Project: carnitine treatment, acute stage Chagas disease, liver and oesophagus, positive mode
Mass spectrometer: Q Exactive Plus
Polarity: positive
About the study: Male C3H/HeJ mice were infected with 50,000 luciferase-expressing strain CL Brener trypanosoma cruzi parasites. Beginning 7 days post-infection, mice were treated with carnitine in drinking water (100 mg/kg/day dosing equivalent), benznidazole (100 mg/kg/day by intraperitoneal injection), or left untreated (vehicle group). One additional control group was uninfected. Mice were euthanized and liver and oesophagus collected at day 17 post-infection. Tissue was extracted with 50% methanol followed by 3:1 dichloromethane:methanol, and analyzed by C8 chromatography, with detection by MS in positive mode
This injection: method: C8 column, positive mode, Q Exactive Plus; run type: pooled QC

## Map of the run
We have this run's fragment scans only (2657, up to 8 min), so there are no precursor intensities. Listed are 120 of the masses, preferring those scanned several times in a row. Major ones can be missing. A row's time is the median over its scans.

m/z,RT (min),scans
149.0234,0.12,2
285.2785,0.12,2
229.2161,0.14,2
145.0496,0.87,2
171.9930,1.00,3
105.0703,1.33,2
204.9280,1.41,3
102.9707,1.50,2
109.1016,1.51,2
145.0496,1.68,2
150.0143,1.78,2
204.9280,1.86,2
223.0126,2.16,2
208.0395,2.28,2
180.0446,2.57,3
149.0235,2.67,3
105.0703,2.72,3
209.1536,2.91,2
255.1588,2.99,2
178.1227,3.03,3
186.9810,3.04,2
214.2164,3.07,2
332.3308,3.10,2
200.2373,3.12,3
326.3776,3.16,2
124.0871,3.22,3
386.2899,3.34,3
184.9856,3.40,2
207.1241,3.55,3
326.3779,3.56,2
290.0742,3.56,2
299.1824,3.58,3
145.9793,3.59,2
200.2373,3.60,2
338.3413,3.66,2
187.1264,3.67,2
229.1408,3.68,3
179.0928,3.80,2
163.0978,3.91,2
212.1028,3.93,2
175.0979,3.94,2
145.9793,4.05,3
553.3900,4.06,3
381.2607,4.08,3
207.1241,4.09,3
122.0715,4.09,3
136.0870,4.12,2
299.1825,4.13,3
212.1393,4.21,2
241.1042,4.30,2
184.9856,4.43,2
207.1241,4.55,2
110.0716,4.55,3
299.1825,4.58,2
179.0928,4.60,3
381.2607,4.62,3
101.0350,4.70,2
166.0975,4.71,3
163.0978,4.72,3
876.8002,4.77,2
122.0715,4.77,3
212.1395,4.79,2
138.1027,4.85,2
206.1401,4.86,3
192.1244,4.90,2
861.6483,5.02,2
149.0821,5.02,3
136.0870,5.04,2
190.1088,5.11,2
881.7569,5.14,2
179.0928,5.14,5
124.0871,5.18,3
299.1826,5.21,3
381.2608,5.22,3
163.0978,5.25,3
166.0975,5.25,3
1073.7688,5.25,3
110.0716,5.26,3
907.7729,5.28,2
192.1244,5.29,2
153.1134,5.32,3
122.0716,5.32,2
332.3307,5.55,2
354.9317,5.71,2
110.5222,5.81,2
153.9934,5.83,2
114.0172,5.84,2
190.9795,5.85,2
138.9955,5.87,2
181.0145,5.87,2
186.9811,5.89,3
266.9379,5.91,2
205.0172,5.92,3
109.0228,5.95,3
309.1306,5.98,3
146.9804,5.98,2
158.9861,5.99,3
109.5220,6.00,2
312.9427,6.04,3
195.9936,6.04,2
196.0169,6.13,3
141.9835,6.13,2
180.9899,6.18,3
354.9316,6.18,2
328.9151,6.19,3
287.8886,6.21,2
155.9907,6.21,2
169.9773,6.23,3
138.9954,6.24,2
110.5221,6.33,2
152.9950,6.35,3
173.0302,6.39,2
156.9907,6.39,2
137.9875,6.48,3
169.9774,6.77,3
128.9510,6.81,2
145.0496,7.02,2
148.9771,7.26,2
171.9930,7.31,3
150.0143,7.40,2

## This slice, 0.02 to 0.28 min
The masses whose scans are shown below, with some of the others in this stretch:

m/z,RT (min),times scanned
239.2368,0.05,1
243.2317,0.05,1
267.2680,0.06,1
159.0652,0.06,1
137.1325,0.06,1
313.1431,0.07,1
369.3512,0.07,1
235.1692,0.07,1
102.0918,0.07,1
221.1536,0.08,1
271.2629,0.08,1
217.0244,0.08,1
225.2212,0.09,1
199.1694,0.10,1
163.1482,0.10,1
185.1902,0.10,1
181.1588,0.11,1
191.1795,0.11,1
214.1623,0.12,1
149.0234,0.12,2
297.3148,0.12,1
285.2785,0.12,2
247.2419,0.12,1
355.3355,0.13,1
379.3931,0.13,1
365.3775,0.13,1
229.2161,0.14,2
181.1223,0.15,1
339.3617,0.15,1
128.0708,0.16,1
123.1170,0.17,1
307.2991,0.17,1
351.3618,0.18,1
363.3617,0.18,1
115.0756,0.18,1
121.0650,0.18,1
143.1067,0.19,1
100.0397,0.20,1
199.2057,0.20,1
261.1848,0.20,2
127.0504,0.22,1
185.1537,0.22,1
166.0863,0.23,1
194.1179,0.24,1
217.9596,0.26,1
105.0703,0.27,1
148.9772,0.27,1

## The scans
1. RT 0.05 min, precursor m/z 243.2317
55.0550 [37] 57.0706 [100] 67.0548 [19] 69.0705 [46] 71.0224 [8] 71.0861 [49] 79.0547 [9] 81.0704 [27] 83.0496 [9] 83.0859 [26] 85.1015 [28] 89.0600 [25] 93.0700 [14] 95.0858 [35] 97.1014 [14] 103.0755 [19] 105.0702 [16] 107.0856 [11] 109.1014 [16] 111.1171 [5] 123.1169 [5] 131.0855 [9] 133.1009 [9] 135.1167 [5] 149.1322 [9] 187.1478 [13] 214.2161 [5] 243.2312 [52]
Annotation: Formula C15H30O2, ion [M+H]+. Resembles Pentadecanoic acid (CCCCCCCCCCCCCCC(=O)O) but not peak for peak; possibly an isomer. Lipid shorthand: FA 15:0. Branching and double-bond position are not determined by this spectrum. Belongs to Fatty Acyls.
Annotated peaks: 55.0550 = C4H7+; 57.0706 = C4H9+; 67.0548 = C5H7+; 69.0705 = C5H9+; 71.0861 = C5H11+; 79.0547 = C6H7+; 81.0704 = C6H9+; 83.0496 = C5H7O+; 83.0859 = C6H11+; 85.1015 = C6H13+; 93.0700 = C7H9+; 95.0858 = C7H11+; 97.1014 = C7H13+; 103.0755 = C5H11O2+; 243.2312 = C15H31O2+ (precursor)

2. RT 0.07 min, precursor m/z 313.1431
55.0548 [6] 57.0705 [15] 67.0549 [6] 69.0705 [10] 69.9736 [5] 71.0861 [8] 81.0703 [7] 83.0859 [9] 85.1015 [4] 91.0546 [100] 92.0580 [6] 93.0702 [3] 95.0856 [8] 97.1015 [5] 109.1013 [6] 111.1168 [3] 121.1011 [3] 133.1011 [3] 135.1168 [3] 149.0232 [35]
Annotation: Composition C19H21O4+; not identified further. (p = 1.00). Class: Benzene and substituted derivatives.
Annotated peaks: 55.0548 = C4H7+; 57.0705 = C4H9+; 67.0549 = C5H7+; 69.0705 = C5H9+; 71.0861 = C5H11+; 81.0703 = C6H9+; 83.0859 = C6H11+; 85.1015 = C6H13+; 91.0546 = C7H7+; 95.0856 = C7H11+; 97.1015 = C7H13+; 109.1013 = C8H13+; 149.0232 = C8H5O3+

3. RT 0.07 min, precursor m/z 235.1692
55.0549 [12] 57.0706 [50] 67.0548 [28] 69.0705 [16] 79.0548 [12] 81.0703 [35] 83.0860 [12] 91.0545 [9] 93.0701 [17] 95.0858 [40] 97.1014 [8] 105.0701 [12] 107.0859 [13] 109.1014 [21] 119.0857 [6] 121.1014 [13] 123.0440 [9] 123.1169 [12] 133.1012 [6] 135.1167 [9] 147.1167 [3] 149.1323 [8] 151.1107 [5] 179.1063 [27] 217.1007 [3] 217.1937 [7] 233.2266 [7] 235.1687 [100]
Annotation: C15H23O2+; most likely C15H22O2 as [M+H]+. No structure assigned. (p = 0.86).
Annotated peaks: 55.0549 = C4H7+; 57.0706 = C4H9+; 67.0548 = C5H7+; 69.0705 = C5H9+; 79.0548 = C6H7+; 81.0703 = C6H9+; 83.0860 = C6H11+; 91.0545 = C7H7+; 93.0701 = C7H9+; 95.0858 = C7H11+; 97.1014 = C7H13+; 105.0701 = C8H9+; 107.0859 = C8H11+; 109.1014 = C8H13+; 119.0857 = C9H11+; 121.1014 = C9H13+; 123.0440 = C7H7O2+; 123.1169 = C9H15+; 133.1012 = C10H13+; 135.1167 = C10H15+; 147.1167 = C11H15+ loss of C4H8O2; 149.1323 = C11H17+ loss of C4H6O2; 179.1063 = C11H15O2+ loss of C4H8; 235.1687 = C15H23O2+ (precursor)

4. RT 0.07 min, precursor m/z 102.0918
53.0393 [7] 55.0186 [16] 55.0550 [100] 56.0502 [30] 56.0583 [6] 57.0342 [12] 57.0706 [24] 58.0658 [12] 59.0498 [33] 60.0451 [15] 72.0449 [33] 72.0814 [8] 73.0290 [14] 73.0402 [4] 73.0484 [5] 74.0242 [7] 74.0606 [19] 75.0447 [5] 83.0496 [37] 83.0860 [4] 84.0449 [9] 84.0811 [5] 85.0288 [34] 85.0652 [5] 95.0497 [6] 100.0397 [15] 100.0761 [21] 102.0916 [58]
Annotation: Composition C5H12NO+; not identified further. (p = 1.00).
Annotated peaks: 53.0393 = C4H5+; 55.0186 = C3H3O+; 55.0550 = C4H7+ loss of CH5NO; 56.0502 = C3H6N+ loss of C2H6O; 57.0342 = C3H5O+ loss of C2H7N; 57.0706 = C4H9+ loss of CH3NO; 58.0658 = C3H8N+ loss of C2H4O; 59.0498 = C3H7O+ loss of C2H5N; 60.0451 = C2H6NO+ loss of C3H6; 72.0449 = C3H6NO+ loss of C2H6; 72.0814 = C4H10N+ loss of CH2O; 74.0606 = C3H8NO+ loss of C2H4; 84.0811 = C5H10N+ loss of H2O; 85.0652 = C5H9O+ loss of NH3; 102.0916 = C5H12NO+ (precursor)

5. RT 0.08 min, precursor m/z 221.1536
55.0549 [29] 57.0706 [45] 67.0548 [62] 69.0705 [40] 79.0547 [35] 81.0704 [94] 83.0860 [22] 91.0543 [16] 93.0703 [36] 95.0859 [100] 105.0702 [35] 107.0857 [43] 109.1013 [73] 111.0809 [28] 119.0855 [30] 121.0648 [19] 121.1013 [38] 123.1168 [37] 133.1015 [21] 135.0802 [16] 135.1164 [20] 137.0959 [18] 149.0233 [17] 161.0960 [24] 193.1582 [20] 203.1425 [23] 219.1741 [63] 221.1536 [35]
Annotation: Composition C14H21O2+; not identified further. (p = 1.00).
Annotated peaks: 55.0549 = C4H7+; 57.0706 = C4H9+; 67.0548 = C5H7+; 69.0705 = C5H9+; 79.0547 = C6H7+; 81.0704 = C6H9+; 83.0860 = C6H11+; 91.0543 = C7H7+; 93.0703 = C7H9+; 95.0859 = C7H11+; 105.0702 = C8H9+; 107.0857 = C8H11+; 109.1013 = C8H13+; 111.0809 = C7H11O+; 119.0855 = C9H11+; 121.0648 = C8H9O+; 121.1013 = C9H13+; 123.1168 = C9H15+ loss of C5H6O2; 133.1015 = C10H13+ loss of C4H8O2; 135.0802 = C9H11O+ loss of C5H10O; 135.1164 = C10H15+ loss of C4H6O2; 137.0959 = C9H13O+ loss of C5H8O; 161.0960 = C11H13O+ loss of C3H8O; 193.1582 = C13H21O+ loss of CO; 203.1425 = C14H19O+ loss of H2O; 221.1536 = C14H21O2+ (precursor)

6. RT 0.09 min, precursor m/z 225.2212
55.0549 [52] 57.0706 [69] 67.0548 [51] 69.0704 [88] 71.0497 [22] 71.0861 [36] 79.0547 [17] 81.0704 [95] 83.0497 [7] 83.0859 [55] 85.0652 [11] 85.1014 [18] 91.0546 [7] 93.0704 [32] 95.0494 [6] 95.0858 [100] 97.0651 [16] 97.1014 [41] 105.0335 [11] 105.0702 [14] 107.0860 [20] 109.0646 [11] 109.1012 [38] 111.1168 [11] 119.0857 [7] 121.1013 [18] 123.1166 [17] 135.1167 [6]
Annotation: Appears at about the same time as scan 1, and together they fit one molecule, C15H30O2, as [M+H]+ there and [M+H-H2O]+ here. That would make the ion C15H29O+.
Annotated peaks: 55.0549 = C4H7+; 57.0706 = C4H9+; 67.0548 = C5H7+; 69.0704 = C5H9+; 71.0497 = C4H7O+; 71.0861 = C5H11+; 79.0547 = C6H7+; 81.0704 = C6H9+; 83.0497 = C5H7O+; 83.0859 = C6H11+; 85.0652 = C5H9O+; 85.1014 = C6H13+; 93.0704 = C7H9+; 95.0858 = C7H11+; 97.0651 = C6H9O+; 97.1014 = C7H13+; 107.0860 = C8H11+; 109.1012 = C8H13+; 111.1168 = C8H15+; 121.1013 = C9H13+; 123.1166 = C9H15+

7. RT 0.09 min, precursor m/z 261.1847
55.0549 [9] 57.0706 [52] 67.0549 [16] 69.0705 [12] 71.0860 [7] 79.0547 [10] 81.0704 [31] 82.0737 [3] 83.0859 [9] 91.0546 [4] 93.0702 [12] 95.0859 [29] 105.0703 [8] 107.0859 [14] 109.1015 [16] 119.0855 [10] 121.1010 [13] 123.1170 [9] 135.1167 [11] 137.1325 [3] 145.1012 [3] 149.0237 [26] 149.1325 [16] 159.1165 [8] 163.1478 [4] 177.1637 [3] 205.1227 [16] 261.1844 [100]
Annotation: Composition C17H25O2+; not identified further. (p = 0.99).
Annotated peaks: 55.0549 = C4H7+; 57.0706 = C4H9+; 67.0549 = C5H7+; 69.0705 = C5H9+; 71.0860 = C5H11+; 79.0547 = C6H7+; 81.0704 = C6H9+; 83.0859 = C6H11+; 91.0546 = C7H7+; 93.0702 = C7H9+; 95.0859 = C7H11+; 105.0703 = C8H9+; 107.0859 = C8H11+; 109.1015 = C8H13+; 119.0855 = C9H11+; 121.1010 = C9H13+; 123.1170 = C9H15+; 135.1167 = C10H15+; 137.1325 = C10H17+; 145.1012 = C11H13+; 149.1325 = C11H17+; 159.1165 = C12H15+; 163.1478 = C12H19+ loss of C5H6O2; 177.1637 = C13H21+ loss of C4H4O2; 205.1227 = C13H17O2+ loss of C4H8; 261.1844 = C17H25O2+ (precursor)
Possible structures for C17H24O2 [M+H]+ (probability): 3-(3,5-ditert-butyl-4-hydroxyphenyl)prop-1-en-1-one, CC(C)(C)c1cc(CC=C=O)cc(C(C)(C)C)c1O, p=0.18; something else, p=0.82

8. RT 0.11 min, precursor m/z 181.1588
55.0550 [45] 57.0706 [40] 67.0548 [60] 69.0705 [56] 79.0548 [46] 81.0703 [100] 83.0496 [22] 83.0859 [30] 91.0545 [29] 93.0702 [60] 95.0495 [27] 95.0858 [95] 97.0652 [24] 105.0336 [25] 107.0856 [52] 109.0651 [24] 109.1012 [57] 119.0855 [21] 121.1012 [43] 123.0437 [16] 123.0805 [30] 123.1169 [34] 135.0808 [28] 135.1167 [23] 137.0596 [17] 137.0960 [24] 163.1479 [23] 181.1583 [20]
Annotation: Precursor ion composition C12H21O+; no structure assigned.
Annotated peaks: 55.0550 = C4H7+; 57.0706 = C4H9+; 67.0548 = C5H7+; 69.0705 = C5H9+; 79.0548 = C6H7+; 81.0703 = C6H9+; 83.0496 = C5H7O+ loss of C7H14; 83.0859 = C6H11+ loss of C6H10O; 91.0545 = C7H7+; 93.0702 = C7H9+ loss of C5H12O; 95.0495 = C6H7O+ loss of C6H14; 95.0858 = C7H11+ loss of C5H10O; 97.0652 = C6H9O+ loss of C6H12; 107.0856 = C8H11+ loss of C4H10O; 109.0651 = C7H9O+ loss of C5H12; 109.1012 = C8H13+ loss of C4H8O; 119.0855 = C9H11+; 121.1012 = C9H13+ loss of C3H8O; 123.0805 = C8H11O+ loss of C4H10; 123.1169 = C9H15+ loss of C3H6O; 135.1167 = C10H15+ loss of C2H6O; 137.0960 = C9H13O+ loss of C3H8; 163.1479 = C12H19+ loss of H2O; 181.1583 = C12H21O+ (precursor)

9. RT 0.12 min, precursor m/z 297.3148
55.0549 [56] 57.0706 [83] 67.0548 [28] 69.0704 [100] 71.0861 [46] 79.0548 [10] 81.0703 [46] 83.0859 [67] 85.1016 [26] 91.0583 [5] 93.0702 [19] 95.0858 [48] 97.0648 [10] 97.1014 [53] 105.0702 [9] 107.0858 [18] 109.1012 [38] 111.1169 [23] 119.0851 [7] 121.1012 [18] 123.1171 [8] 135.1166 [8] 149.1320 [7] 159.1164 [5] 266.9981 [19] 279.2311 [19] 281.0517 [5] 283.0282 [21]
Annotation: Composition C20H41O+; not identified further. (p = 1.00).
Annotated peaks: 55.0549 = C4H7+; 57.0706 = C4H9+; 67.0548 = C5H7+; 69.0704 = C5H9+; 71.0861 = C5H11+; 81.0703 = C6H9+; 83.0859 = C6H11+; 85.1016 = C6H13+; 95.0858 = C7H11+; 97.1014 = C7H13+; 109.1012 = C8H13+; 111.1169 = C8H15+; 123.1171 = C9H15+

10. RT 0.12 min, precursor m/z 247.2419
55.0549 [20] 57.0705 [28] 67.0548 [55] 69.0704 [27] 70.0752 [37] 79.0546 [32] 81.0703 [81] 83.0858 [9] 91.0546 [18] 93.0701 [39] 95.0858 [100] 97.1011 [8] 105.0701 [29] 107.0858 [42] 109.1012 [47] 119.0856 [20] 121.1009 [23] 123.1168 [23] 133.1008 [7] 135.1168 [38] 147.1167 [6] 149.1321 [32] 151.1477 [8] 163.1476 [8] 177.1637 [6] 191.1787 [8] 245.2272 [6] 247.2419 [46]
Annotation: Composition C18H31+; not identified further. (p = 0.99).
Annotated peaks: 55.0549 = C4H7+; 57.0705 = C4H9+; 67.0548 = C5H7+; 69.0704 = C5H9+; 79.0546 = C6H7+; 81.0703 = C6H9+; 83.0858 = C6H11+; 91.0546 = C7H7+; 93.0701 = C7H9+; 95.0858 = C7H11+; 97.1011 = C7H13+; 105.0701 = C8H9+; 107.0858 = C8H11+; 109.1012 = C8H13+; 119.0856 = C9H11+; 121.1009 = C9H13+; 123.1168 = C9H15+; 133.1008 = C10H13+; 135.1168 = C10H15+; 147.1167 = C11H15+; 149.1321 = C11H17+ loss of C7H14; 151.1477 = C11H19+ loss of C7H12; 163.1476 = C12H19+ loss of C6H12; 177.1637 = C13H21+ loss of C5H10; 191.1787 = C14H23+ loss of C4H8; 247.2419 = C18H31+ (precursor)

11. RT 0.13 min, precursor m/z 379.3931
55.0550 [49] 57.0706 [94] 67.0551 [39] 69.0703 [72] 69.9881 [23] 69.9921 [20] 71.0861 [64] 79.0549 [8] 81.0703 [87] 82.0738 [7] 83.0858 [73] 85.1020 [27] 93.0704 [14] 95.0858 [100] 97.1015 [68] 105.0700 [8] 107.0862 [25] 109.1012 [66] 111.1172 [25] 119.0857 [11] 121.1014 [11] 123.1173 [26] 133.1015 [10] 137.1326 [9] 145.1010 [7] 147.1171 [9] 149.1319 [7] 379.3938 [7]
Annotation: Composition C26H51O+; not identified further. (p = 0.95).
Annotated peaks: 55.0550 = C4H7+; 57.0706 = C4H9+; 67.0551 = C5H7+; 69.0703 = C5H9+; 71.0861 = C5H11+; 79.0549 = C6H7+; 81.0703 = C6H9+; 83.0858 = C6H11+; 85.1020 = C6H13+; 93.0704 = C7H9+; 95.0858 = C7H11+; 97.1015 = C7H13+; 107.0862 = C8H11+; 109.1012 = C8H13+; 111.1172 = C8H15+; 121.1014 = C9H13+; 123.1173 = C9H15+; 137.1326 = C10H17+; 149.1319 = C11H17+; 379.3938 = C26H51O+ (precursor)
Possible structures for C26H50O [M+H]+ (probability): hexacos-3-en-2-one, CCCCCCCCCCCCCCCCCCCCCCC=CC(C)=O, p=0.42; something else, p=0.58

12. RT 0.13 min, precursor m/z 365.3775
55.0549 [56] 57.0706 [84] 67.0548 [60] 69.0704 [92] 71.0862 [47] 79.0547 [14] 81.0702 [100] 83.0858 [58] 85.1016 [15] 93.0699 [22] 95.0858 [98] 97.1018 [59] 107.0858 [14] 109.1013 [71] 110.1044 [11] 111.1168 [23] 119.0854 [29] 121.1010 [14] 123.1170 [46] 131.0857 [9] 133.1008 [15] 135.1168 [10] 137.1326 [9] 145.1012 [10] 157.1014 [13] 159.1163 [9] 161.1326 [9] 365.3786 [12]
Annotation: Best ion formula, uncertain: C25H49O+. (p = 0.89).
Annotated peaks: 55.0549 = C4H7+; 57.0706 = C4H9+; 67.0548 = C5H7+; 69.0704 = C5H9+; 71.0862 = C5H11+; 79.0547 = C6H7+; 81.0702 = C6H9+; 83.0858 = C6H11+; 85.1016 = C6H13+; 93.0699 = C7H9+; 95.0858 = C7H11+; 97.1018 = C7H13+; 107.0858 = C8H11+; 109.1013 = C8H13+; 111.1168 = C8H15+; 121.1010 = C9H13+; 123.1170 = C9H15+; 135.1168 = C10H15+; 137.1326 = C10H17+; 365.3786 = C25H49O+ (precursor)

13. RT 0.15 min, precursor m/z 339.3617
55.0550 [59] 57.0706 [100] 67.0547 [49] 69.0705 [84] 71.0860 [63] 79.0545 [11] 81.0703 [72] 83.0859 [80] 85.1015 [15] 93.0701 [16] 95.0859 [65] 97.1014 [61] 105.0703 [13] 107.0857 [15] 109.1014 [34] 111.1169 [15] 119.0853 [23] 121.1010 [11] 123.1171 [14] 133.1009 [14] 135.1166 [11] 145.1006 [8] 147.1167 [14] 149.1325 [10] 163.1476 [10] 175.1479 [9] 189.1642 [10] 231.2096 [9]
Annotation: C23H47O+; most likely C23H46O as [M+H]+. No structure assigned. (p = 0.94).
Annotated peaks: 55.0550 = C4H7+; 57.0706 = C4H9+; 67.0547 = C5H7+; 69.0705 = C5H9+; 71.0860 = C5H11+; 81.0703 = C6H9+; 83.0859 = C6H11+; 85.1015 = C6H13+; 95.0859 = C7H11+; 97.1014 = C7H13+; 109.1014 = C8H13+; 111.1169 = C8H15+; 123.1171 = C9H15+

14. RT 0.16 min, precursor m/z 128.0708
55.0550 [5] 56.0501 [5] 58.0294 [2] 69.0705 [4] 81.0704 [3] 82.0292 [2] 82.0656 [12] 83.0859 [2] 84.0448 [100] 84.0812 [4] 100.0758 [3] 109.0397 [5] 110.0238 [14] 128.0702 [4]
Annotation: Level 3: related to the [M+H-H2O]+ ion of 5-aminopentanoate, NCCCCC(=O)O, with +CO (+27.9949 Da). That gives C6H10NO2+. The formula is firmer than the structure.
Annotated peaks: 55.0550 = C4H7+ loss of C2H3NO2; 56.0501 = C3H6N+ loss of C3H4O2; 58.0294 = C2H4NO+ loss of C4H6O; 82.0656 = C5H8N+ loss of CH2O2; 84.0448 = C4H6NO+ loss of C2H4O; 100.0758 = C5H10NO+ loss of CO; 128.0702 = C6H10NO2+ (precursor)

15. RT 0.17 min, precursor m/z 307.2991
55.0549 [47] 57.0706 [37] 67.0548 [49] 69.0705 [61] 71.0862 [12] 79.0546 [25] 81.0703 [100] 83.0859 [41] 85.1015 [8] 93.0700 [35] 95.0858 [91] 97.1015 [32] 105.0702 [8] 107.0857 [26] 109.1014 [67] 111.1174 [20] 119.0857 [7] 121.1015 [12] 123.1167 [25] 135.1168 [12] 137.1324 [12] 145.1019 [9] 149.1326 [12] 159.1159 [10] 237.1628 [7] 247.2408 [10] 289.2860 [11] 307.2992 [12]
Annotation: Composition C21H39O+; not identified further. (p = 0.99).
Annotated peaks: 55.0549 = C4H7+; 57.0706 = C4H9+; 67.0548 = C5H7+; 69.0705 = C5H9+; 71.0862 = C5H11+; 79.0546 = C6H7+; 81.0703 = C6H9+; 83.0859 = C6H11+; 85.1015 = C6H13+; 93.0700 = C7H9+; 95.0858 = C7H11+; 97.1015 = C7H13+; 105.0702 = C8H9+; 107.0857 = C8H11+; 109.1014 = C8H13+; 111.1174 = C8H15+; 119.0857 = C9H11+; 121.1015 = C9H13+; 123.1167 = C9H15+; 135.1168 = C10H15+; 137.1324 = C10H17+; 149.1326 = C11H17+; 307.2992 = C21H39O+ (precursor)

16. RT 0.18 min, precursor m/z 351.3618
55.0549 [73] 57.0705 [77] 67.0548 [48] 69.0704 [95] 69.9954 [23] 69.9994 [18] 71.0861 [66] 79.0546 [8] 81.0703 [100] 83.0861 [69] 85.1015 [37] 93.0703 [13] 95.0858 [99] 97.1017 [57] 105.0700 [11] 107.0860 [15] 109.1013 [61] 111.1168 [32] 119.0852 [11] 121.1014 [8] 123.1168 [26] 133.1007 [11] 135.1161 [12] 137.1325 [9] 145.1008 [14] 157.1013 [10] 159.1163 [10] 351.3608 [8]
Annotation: Best ion formula, uncertain: C24H47O+. (p = 0.66).
Annotated peaks: 55.0549 = C4H7+; 57.0705 = C4H9+; 67.0548 = C5H7+; 69.0704 = C5H9+; 71.0861 = C5H11+; 79.0546 = C6H7+; 81.0703 = C6H9+; 83.0861 = C6H11+; 85.1015 = C6H13+; 93.0703 = C7H9+; 95.0858 = C7H11+; 97.1017 = C7H13+; 107.0860 = C8H11+; 109.1013 = C8H13+; 111.1168 = C8H15+; 121.1014 = C9H13+; 123.1168 = C9H15+; 135.1161 = C10H15+; 137.1325 = C10H17+; 351.3608 = C24H47O+ (precursor)

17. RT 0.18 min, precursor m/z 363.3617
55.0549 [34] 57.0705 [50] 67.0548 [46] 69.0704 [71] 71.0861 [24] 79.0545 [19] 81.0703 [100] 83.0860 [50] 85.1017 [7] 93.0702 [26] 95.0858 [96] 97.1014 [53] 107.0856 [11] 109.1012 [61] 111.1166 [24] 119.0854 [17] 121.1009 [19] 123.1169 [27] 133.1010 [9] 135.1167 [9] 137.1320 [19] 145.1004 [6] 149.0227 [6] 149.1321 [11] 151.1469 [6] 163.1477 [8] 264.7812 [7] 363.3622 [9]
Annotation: Composition C25H47O+; not identified further. (p = 0.93).
Annotated peaks: 55.0549 = C4H7+; 57.0705 = C4H9+; 67.0548 = C5H7+; 69.0704 = C5H9+; 71.0861 = C5H11+; 79.0545 = C6H7+; 81.0703 = C6H9+; 83.0860 = C6H11+; 85.1017 = C6H13+; 93.0702 = C7H9+; 95.0858 = C7H11+; 97.1014 = C7H13+; 107.0856 = C8H11+; 109.1012 = C8H13+; 111.1166 = C8H15+; 119.0854 = C9H11+; 121.1009 = C9H13+; 123.1169 = C9H15+; 133.1010 = C10H13+; 135.1167 = C10H15+; 137.1320 = C10H17+; 149.1321 = C11H17+; 163.1477 = C12H19+; 363.3622 = C25H47O+ (precursor)

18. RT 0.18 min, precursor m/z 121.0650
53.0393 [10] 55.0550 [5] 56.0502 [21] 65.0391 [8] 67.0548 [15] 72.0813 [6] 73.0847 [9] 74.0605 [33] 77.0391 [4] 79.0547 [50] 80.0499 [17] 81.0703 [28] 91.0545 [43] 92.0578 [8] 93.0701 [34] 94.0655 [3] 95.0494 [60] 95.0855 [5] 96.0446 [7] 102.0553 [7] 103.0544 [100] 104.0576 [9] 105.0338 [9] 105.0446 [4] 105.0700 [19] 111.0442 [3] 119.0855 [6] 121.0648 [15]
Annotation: Composition C8H9O+; not identified further. (p = 1.00).
Annotated peaks: 53.0393 = C4H5+ loss of C4H4O; 55.0550 = C4H7+ loss of C4H2O; 65.0391 = C5H5+ loss of C3H4O; 67.0548 = C5H7+ loss of C3H2O; 79.0547 = C6H7+ loss of C2H2O; 91.0545 = C7H7+ loss of CH2O; 93.0701 = C7H9+ loss of CO; 95.0494 = C6H7O+ loss of C2H2; 103.0544 = C8H7+ loss of H2O; 105.0338 = C7H5O+ loss of CH4; 121.0648 = C8H9O+ (precursor)

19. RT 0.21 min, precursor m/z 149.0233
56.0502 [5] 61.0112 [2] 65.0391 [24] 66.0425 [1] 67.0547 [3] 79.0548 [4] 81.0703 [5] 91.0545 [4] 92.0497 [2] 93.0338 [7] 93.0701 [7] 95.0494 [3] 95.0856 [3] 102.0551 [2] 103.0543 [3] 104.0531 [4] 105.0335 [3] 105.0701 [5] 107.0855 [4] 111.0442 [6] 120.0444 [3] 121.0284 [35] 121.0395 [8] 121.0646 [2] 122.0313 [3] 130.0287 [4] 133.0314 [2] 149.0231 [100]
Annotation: Composition C8H5O3+; not identified further. (p = 1.00).
Annotated peaks: 65.0391 = C5H5+ loss of C3O3; 93.0338 = C6H5O+ loss of C2O2; 105.0335 = C7H5O+ loss of CO2; 121.0284 = C7H5O2+ loss of CO; 149.0231 = C8H5O3+ (precursor)

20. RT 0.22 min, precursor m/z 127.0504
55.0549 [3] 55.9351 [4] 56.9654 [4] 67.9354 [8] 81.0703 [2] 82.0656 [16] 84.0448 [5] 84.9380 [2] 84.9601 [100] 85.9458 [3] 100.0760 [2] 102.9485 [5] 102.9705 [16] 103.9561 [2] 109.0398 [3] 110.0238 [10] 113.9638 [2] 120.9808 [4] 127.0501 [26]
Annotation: C5H7N2O2+; most likely C5H6N2O2 as [M+H]+. No structure assigned. Some main peaks are unassigned, so the spectrum may be mixed.

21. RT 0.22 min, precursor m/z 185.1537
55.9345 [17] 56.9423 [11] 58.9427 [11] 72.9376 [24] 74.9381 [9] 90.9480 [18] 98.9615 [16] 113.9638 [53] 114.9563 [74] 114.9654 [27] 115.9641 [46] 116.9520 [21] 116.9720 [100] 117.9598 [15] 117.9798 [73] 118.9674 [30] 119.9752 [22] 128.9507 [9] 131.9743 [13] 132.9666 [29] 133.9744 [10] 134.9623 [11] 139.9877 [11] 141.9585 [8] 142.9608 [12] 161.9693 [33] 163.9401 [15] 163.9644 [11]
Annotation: C11H21O2+; most likely C11H20O2 as [M+H]+. No structure assigned. Some main peaks are unassigned, so the spectrum may be mixed.

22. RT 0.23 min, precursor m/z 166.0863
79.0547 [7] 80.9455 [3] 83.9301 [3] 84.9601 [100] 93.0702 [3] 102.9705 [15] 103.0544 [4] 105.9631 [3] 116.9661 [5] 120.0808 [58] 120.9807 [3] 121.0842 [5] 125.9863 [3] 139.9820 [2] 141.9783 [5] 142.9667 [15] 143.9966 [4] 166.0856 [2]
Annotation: Composition C9H12NO2+; not identified further. Some main peaks are unassigned, so the spectrum may be mixed.

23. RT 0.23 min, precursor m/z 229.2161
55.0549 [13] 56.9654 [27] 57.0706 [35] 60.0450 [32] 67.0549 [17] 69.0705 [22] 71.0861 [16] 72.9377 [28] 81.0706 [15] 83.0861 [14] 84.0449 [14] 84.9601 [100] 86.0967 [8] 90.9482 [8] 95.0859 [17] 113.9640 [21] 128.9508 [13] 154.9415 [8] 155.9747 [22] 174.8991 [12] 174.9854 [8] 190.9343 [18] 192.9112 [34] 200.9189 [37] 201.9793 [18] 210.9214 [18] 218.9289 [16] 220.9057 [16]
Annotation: C14H29O2+; most likely C14H28O2 as [M+H]+. No structure assigned. Some main peaks are unassigned, so the spectrum may be mixed.

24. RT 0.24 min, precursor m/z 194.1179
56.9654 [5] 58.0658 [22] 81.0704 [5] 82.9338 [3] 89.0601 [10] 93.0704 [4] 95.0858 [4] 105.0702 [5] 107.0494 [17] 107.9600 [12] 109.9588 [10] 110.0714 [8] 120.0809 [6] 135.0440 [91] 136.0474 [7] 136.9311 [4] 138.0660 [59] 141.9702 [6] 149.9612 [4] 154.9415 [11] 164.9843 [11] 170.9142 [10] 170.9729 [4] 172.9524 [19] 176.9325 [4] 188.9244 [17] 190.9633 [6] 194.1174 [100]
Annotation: Composition C11H16NO2+; not identified further. A better scan would help confirm this.

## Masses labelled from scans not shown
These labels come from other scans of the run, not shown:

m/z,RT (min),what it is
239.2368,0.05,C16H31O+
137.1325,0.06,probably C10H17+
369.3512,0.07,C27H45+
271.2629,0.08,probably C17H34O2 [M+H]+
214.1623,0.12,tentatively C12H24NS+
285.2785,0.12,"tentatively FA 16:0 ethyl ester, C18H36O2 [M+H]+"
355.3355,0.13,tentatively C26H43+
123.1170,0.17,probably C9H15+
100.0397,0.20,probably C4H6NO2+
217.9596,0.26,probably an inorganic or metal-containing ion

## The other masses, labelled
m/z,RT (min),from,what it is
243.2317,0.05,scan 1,"tentatively Pentadecanoic acid or an isomer, C15H30O2 [M+H]+"
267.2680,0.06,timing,probably [M+H-H2O]+ of the molecule that gives 285.2785 (tentatively FA 16:0 ethyl ester)
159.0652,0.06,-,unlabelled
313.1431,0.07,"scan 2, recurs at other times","C19H21O4+ (perhaps background, or a peak's tail)"
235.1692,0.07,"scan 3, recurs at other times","probably C15H22O2 [M+H]+ (perhaps background, or a peak's tail)"
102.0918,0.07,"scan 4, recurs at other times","C5H12NO+ (perhaps background, or a peak's tail)"
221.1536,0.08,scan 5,C14H21O2+
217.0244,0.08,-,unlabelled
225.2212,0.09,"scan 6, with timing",probably [M+H-H2O]+ of the molecule that gives 243.2317 (tentatively Pentadecanoic acid or an isomer)
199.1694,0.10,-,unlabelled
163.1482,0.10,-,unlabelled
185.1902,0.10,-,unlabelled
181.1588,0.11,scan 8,C12H21O+
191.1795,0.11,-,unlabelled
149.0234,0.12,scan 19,C8H5O3+
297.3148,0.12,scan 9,C20H41O+
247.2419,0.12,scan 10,C18H31+
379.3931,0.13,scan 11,C26H51O+
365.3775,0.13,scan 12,tentatively C25H49O+
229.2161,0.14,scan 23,probably C14H28O2 [M+H]+ (the spectrum may be mixed)
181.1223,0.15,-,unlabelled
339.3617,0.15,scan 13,probably C23H46O [M+H]+
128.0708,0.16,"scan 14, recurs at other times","C6H10NO2+ (perhaps background, or a peak's tail)"
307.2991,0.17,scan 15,C21H39O+
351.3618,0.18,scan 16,tentatively C24H47O+
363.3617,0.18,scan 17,C25H47O+
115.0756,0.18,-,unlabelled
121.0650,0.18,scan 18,C8H9O+
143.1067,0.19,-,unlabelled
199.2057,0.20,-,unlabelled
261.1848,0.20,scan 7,C17H25O2+
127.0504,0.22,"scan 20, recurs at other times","probably C5H6N2O2 [M+H]+ (the spectrum may be mixed) (perhaps background, or a peak's tail)"
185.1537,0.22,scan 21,probably C11H20O2 [M+H]+ (the spectrum may be mixed)
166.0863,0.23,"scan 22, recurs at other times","probably C9H12NO2+ (the spectrum may be mixed) (perhaps background, or a peak's tail)"
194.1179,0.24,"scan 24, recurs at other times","probably C11H16NO2+ (perhaps background, or a peak's tail)"
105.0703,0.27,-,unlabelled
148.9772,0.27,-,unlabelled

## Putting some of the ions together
- At 0.05 min, 2 masses probably come from one molecule, tentatively Pentadecanoic acid or an isomer (C15H30O2): 243.2317 [M+H]+ and 225.2212 [M+H-H2O]+.
- At 0.12 min, 2 masses probably come from one molecule, tentatively FA 16:0 ethyl ester (C18H36O2): 285.2785 [M+H]+ and 267.2680 [M+H-H2O]+.